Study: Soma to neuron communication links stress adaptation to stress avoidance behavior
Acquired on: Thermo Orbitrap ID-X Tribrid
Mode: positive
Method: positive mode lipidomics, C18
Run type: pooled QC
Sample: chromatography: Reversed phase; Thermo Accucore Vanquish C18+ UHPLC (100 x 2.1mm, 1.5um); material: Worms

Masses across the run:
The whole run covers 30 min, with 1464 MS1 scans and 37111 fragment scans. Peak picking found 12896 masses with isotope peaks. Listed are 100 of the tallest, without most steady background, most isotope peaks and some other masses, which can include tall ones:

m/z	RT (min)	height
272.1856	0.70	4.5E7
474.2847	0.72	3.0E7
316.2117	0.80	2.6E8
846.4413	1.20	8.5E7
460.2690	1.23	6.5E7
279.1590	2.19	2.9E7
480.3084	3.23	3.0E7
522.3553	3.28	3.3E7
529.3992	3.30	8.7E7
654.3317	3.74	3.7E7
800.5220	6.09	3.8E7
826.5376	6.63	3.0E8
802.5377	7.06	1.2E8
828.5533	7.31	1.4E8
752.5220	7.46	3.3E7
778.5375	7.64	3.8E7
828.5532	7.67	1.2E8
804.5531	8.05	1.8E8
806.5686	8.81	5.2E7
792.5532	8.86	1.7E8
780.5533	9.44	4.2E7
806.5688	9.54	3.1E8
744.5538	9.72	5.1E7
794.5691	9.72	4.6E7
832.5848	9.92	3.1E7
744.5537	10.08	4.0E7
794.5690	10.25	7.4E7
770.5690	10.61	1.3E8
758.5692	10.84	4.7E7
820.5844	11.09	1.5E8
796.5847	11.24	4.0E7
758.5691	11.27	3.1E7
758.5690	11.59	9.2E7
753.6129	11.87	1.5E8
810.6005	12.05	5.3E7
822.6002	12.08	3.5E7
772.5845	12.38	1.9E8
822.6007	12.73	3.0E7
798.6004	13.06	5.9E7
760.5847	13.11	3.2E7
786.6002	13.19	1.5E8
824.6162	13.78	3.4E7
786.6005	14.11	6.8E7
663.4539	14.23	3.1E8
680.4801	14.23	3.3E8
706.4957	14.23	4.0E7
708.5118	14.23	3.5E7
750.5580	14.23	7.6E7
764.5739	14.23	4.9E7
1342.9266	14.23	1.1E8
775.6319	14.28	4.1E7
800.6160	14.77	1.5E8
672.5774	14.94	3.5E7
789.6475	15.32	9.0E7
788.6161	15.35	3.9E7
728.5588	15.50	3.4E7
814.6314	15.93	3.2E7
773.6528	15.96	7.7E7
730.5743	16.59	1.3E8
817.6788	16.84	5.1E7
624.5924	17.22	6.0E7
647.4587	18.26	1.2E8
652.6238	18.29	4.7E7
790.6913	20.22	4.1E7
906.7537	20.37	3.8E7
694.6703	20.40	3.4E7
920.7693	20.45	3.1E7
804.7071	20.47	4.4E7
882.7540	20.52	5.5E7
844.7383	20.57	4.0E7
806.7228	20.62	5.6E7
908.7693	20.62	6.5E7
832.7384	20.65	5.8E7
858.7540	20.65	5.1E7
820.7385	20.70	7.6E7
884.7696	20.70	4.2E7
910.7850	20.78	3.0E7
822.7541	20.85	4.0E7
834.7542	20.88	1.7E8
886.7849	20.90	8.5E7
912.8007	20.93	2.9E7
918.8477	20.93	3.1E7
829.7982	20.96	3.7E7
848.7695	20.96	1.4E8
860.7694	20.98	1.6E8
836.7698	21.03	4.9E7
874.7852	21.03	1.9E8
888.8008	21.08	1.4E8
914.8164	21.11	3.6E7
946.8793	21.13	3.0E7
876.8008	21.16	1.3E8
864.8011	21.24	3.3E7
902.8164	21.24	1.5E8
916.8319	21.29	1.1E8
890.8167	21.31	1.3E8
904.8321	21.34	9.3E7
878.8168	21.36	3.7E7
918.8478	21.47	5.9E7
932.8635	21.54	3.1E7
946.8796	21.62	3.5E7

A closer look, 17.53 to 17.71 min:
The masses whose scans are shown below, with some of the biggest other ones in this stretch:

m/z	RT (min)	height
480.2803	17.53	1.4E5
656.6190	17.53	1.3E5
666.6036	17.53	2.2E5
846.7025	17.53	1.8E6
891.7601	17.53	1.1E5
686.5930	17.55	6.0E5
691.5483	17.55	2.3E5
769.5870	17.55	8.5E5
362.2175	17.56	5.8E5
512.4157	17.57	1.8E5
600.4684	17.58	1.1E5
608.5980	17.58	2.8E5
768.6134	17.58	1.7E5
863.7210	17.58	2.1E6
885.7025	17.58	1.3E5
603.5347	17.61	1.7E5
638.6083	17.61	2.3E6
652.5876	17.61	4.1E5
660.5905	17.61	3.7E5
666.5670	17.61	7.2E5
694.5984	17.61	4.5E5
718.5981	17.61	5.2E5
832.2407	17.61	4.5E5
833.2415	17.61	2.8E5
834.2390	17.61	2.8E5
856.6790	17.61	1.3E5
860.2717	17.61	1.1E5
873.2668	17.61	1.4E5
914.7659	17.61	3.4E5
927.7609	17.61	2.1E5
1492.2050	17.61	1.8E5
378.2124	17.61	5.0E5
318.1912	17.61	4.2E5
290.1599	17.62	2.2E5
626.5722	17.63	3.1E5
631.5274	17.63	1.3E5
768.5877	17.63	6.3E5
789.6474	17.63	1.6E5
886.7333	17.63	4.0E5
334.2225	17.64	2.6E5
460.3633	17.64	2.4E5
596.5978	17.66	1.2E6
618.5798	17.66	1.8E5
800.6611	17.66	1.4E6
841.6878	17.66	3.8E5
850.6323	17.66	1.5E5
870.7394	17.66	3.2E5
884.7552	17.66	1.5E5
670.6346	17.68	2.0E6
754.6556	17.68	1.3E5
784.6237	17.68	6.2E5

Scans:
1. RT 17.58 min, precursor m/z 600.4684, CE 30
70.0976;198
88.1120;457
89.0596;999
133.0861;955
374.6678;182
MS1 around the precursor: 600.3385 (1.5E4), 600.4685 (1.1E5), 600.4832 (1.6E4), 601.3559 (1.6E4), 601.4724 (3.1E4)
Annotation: Ion formula probably C30H66NO10+. Estimated probability 0.67.
Peaks: 89.0596: C4H9O2+; 133.0861: C6H13O3+

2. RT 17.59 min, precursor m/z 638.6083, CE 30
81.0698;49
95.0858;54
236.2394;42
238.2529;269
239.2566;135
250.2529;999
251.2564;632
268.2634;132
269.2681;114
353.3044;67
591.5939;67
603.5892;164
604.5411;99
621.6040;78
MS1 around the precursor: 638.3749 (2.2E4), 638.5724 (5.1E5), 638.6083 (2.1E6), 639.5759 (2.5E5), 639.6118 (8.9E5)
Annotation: Lipid Cer 40:1;O3 (C40H79NO4, [M+H]+); chains and positions are not fixed. Estimated probability 0.96.
Peaks: 81.0698: C6H9+; 95.0858: C7H11+; 238.2529: C16H32N+; 250.2529: C17H32N+; 268.2634: C17H34NO+; 353.3044: C22H41O3+

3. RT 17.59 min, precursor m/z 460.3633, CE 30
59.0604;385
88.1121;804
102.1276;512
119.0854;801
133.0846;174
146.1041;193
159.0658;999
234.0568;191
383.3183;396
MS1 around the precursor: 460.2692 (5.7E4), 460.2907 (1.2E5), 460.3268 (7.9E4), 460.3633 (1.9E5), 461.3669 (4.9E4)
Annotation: Ion formula C25H50NO6+; adduct and structure open. This scan alone may not settle the call. Estimated probability 0.95. The spectrum may be mixed.
Peaks: 119.0854: C9H11+; 159.0658: C7H11O4+

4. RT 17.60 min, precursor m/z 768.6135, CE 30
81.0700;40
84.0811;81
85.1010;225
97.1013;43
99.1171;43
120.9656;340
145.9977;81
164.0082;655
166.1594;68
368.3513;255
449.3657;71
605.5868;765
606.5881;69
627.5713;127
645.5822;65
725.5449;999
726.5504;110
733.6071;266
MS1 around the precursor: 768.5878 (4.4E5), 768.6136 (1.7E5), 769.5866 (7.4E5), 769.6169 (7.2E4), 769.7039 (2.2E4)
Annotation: Low-mass fragments fit 85.1010 C6H13+, 84.0811 C5H10N+. The spectrum may be mixed.

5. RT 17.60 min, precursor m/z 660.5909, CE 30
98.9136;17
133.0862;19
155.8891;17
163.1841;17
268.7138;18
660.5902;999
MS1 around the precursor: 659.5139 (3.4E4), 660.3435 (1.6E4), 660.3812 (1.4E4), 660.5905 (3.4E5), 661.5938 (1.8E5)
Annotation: Elutes with scan 2, and together they fit one molecule, C40H79NO4, as [M+H]+ there and [M+Na]+ here. That would make the ion C40H79NNaO4+.

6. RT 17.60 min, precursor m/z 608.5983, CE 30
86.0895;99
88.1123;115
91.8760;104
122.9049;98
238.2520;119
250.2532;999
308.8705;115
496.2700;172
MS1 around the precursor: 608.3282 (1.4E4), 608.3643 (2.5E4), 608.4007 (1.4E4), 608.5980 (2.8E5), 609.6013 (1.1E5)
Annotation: Tentatively the lipid Cer 39:1;O2 (C39H77NO3, [M+H]+). This scan alone may not settle the call. Estimated probability 0.64.
Peaks: 88.1123: C5H14N+; 238.2520: C16H32N+; 250.2532: C17H32N+

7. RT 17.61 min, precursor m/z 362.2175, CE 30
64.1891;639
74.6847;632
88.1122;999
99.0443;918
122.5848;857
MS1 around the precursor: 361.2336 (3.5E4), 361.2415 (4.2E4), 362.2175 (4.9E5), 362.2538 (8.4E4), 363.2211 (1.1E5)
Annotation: Ion formula probably C17H32NO7+. This scan alone may not settle the call. Some main peaks are unassigned, so the spectrum may be mixed.

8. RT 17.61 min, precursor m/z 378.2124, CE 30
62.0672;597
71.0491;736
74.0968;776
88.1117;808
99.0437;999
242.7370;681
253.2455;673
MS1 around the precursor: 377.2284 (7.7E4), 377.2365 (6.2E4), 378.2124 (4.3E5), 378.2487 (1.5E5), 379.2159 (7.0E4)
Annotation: Ion formula C17H32NO8+; adduct and structure open. This scan alone may not settle the call. Estimated probability 0.94.
Peaks: 71.0491: C4H7O+; 99.0437: C5H7O2+

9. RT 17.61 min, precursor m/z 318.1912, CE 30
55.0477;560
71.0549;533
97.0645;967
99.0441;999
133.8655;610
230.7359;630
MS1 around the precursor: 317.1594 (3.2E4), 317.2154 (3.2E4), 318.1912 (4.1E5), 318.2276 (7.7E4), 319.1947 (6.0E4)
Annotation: Ion formula probably C15H28NO6+. This scan alone may not settle the call. Some main peaks are unassigned, so the spectrum may be mixed.

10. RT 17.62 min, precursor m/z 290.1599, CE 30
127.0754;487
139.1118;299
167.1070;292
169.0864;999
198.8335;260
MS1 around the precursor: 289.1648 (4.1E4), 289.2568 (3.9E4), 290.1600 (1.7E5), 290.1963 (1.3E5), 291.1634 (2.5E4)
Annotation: Ion formula probably C13H24NO6+. Estimated probability 0.64.
Candidates for C13H23NO6 [M+H]+, with the chance of each: diethyl 2-[(2S)-4-methyl-1-nitropentan-2-yl]propanedioate, CCOC(=O)C(C(=O)OCC)C(CC(C)C)C[N+](=O)[O-] (18%); none of these (82%)
Peaks: 127.0754: C7H11O2+; 139.1118: C9H15O+; 167.1070: C10H15O2+; 169.0864: C9H13O3+

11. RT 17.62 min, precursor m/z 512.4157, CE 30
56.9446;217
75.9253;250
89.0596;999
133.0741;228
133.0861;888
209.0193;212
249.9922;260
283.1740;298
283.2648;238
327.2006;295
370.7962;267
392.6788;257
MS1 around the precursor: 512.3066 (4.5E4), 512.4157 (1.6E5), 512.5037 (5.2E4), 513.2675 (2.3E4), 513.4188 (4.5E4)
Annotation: Ion formula probably C26H58NO8+. Estimated probability 0.53.
Candidates for C26H54O8 [M+NH4]+, with the chance of each: Dodecylheptaglycol, CCCCCCCCCCCCOCCOCCOCCOCCOCCOCCOCCO (38%); none of these (62%)
Peaks: 89.0596: C4H9O2+; 133.0861: C6H13O3+; 283.1740: C12H27O7+; 327.2006: C14H31O8+

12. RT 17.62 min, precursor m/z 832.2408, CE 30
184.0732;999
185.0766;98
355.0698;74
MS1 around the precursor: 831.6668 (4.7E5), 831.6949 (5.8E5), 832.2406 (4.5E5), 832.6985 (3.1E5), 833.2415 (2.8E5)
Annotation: Reads as siloxane background ion. This scan alone may not settle the call. Estimated probability 0.93. The spectrum may be mixed.

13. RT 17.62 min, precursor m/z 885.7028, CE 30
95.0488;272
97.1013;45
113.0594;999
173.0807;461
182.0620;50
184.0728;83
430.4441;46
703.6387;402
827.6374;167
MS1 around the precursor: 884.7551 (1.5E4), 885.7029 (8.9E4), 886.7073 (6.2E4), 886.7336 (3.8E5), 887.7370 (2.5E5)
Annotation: Likely formula C48H99N2O8P ([M+Na]+, ion C48H99N2NaO8P+). This scan alone may not settle the call. Estimated probability 0.76.
Peaks: 95.0488: C6H7O+; 97.1013: C7H13+; 113.0594: C6H9O2+

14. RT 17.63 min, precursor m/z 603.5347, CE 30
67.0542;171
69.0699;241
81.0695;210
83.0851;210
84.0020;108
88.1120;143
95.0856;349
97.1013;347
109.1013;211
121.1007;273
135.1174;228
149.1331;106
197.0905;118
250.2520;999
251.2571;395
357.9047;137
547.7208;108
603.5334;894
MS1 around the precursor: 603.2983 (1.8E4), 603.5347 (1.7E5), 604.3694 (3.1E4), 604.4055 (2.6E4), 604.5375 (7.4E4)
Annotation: Ion formula probably C39H71O4+. This spectrum alone may not be enough to confirm it. Estimated probability 0.72.
Peaks: 67.0542: C5H7+; 69.0699: C5H9+; 81.0695: C6H9+; 83.0851: C6H11+; 95.0856: C7H11+; 97.1013: C7H13+; 109.1013: C8H13+; 121.1007: C9H13+; 135.1174: C10H15+; 149.1331: C11H17+; 603.5334: C39H71O4+ (precursor)

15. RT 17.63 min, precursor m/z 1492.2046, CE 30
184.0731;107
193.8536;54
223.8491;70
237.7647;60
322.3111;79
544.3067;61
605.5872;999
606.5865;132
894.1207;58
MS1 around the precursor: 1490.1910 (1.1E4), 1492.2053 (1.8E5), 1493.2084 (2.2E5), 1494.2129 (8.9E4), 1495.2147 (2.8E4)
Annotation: Ion formula probably C84H169N2O14P2+. Another ion of the same compound would help confirm this. Some main peaks are unassigned, so the spectrum may be mixed.

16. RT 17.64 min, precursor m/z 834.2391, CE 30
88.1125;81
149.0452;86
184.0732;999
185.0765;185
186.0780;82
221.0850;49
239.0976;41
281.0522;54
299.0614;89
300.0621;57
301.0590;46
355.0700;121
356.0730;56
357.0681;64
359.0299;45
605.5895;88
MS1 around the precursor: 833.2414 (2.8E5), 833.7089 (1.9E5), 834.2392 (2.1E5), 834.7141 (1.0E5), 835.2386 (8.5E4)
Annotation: Reads as siloxane background ion. This scan alone may not settle the call. Estimated probability 0.93. The spectrum may be mixed.

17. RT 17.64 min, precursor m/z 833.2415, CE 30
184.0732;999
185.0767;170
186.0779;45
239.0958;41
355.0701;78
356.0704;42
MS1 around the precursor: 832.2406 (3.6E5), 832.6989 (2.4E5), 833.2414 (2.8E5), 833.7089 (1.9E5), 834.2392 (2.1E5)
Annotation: Reads as siloxane background ion. This scan alone may not settle the call. Estimated probability 0.93. The spectrum may be mixed.

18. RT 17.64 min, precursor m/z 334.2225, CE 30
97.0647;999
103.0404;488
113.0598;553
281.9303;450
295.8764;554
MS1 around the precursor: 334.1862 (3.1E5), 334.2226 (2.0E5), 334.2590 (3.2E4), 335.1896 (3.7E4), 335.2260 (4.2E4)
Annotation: Ion formula C16H32NO6+; adduct and structure open. This scan alone may not settle the call. Estimated probability 0.93. The spectrum may be mixed.
Peaks: 97.0647: C6H9O+; 113.0598: C6H9O2+

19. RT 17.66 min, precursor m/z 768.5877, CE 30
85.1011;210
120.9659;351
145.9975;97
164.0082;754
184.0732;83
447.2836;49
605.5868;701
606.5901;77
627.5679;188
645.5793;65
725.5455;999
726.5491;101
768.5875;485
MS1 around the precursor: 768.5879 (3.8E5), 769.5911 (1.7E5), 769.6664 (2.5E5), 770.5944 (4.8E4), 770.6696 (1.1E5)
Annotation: Ion formula probably C42H84NNaO7P+. Estimated probability 0.88.
Peaks: 85.1011: C6H13+; 145.9975: C2H6NNaO3P+; 164.0082: C2H8NNaO4P+; 447.2836: C21H45NaO6P+; 605.5868: C40H77O3+; 627.5679: C40H76NaO3+; 645.5793: C40H78NaO4+; 725.5455: C40H79NaO7P+; 768.5875: C42H84NNaO7P+ (precursor)

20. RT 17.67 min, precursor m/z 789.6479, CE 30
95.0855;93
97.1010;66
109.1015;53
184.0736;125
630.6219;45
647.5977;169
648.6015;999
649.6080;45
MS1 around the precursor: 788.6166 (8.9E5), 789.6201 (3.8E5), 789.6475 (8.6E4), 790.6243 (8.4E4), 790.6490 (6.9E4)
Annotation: Ion formula probably C44H90N2O7P+. The spectrum may be mixed.

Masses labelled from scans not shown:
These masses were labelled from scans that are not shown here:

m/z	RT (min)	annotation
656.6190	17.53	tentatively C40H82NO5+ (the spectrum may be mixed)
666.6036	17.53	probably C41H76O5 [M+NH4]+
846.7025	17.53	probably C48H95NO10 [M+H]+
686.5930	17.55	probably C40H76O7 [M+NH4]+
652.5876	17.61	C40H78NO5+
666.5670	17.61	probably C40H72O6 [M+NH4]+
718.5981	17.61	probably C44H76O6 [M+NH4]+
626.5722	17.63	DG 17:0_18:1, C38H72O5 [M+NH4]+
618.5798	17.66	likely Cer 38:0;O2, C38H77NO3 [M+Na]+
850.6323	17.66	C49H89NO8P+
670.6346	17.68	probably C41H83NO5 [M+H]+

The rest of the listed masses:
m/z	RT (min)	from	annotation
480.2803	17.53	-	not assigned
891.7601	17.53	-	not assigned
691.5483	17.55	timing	probably [M+Na]+ of the molecule that gives 686.5930 (C40H76O7)
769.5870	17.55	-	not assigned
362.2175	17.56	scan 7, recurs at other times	tentatively C17H32NO7+ (the spectrum may be mixed) (perhaps background, or a peak's tail)
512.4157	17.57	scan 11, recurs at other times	tentatively C26H58NO8+ (perhaps background, or a peak's tail)
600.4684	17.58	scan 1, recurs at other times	tentatively C30H66NO10+ (perhaps background, or a peak's tail)
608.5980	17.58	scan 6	tentatively Cer 39:1;O2, C39H77NO3 [M+H]+
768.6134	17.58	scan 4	not assigned
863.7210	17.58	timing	probably [M+H]+ of the molecule that gives 885.7025 (C48H99N2O8P)
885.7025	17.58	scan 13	probably C48H99N2O8P [M+Na]+
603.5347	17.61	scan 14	tentatively C39H71O4+
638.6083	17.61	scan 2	Cer 40:1;O3, C40H79NO4 [M+H]+
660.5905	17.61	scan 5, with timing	probably [M+Na]+ of the molecule that gives 638.6083 (Cer 40:1;O3)
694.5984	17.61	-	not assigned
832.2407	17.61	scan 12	probably a siloxane background ion
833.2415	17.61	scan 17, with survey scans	probably an isotope peak of 832.2407
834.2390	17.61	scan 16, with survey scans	probably an isotope peak of 832.2407
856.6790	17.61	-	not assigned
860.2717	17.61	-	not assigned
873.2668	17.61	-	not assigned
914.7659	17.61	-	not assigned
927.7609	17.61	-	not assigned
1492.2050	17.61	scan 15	tentatively C84H169N2O14P2+ (the spectrum may be mixed)
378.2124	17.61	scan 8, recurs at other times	probably C17H32NO8+ (perhaps background, or a peak's tail)
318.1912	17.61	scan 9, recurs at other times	tentatively C15H28NO6+ (the spectrum may be mixed) (perhaps background, or a peak's tail)
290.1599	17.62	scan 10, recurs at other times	tentatively C13H24NO6+ (perhaps background, or a peak's tail)
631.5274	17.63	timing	probably [M+Na]+ of the molecule that gives 626.5722 (DG 17:0_18:1)
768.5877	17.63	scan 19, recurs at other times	tentatively C42H84NNaO7P+ (perhaps background, or a peak's tail)
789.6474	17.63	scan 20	tentatively C44H90N2O7P+ (the spectrum may be mixed)
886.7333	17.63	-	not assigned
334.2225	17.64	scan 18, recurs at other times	probably C16H32NO6+ (the spectrum may be mixed) (perhaps background, or a peak's tail)
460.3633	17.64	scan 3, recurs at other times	probably C25H50NO6+ (the spectrum may be mixed) (perhaps background, or a peak's tail)
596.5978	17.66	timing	probably [M+H]+ of the molecule that gives 618.5798 (likely Cer 38:0;O2)
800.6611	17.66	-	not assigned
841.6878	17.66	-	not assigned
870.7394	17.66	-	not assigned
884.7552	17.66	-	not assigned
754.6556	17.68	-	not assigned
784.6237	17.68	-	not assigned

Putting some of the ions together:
- At 17.55 min, 2 masses probably come from one molecule, C40H76O7: 686.5930 [M+NH4]+ and 691.5483 [M+Na]+.
- At 17.58 min, 2 masses probably come from one molecule, C48H99N2O8P: 885.7025 [M+Na]+ and 863.7210 [M+H]+.
- At 17.61 min, 2 masses probably come from one molecule, Cer 40:1;O3 (C40H79NO4): 638.6083 [M+H]+ and 660.5905 [M+Na]+.
- At 17.63 min, 2 masses probably come from one molecule, DG 17:0_18:1 (C38H72O5): 626.5722 [M+NH4]+ and 631.5274 [M+Na]+.
- At 17.66 min, 2 masses probably come from one molecule, likely Cer 38:0;O2 (C38H77NO3): 618.5798 [M+Na]+ and 596.5978 [M+H]+.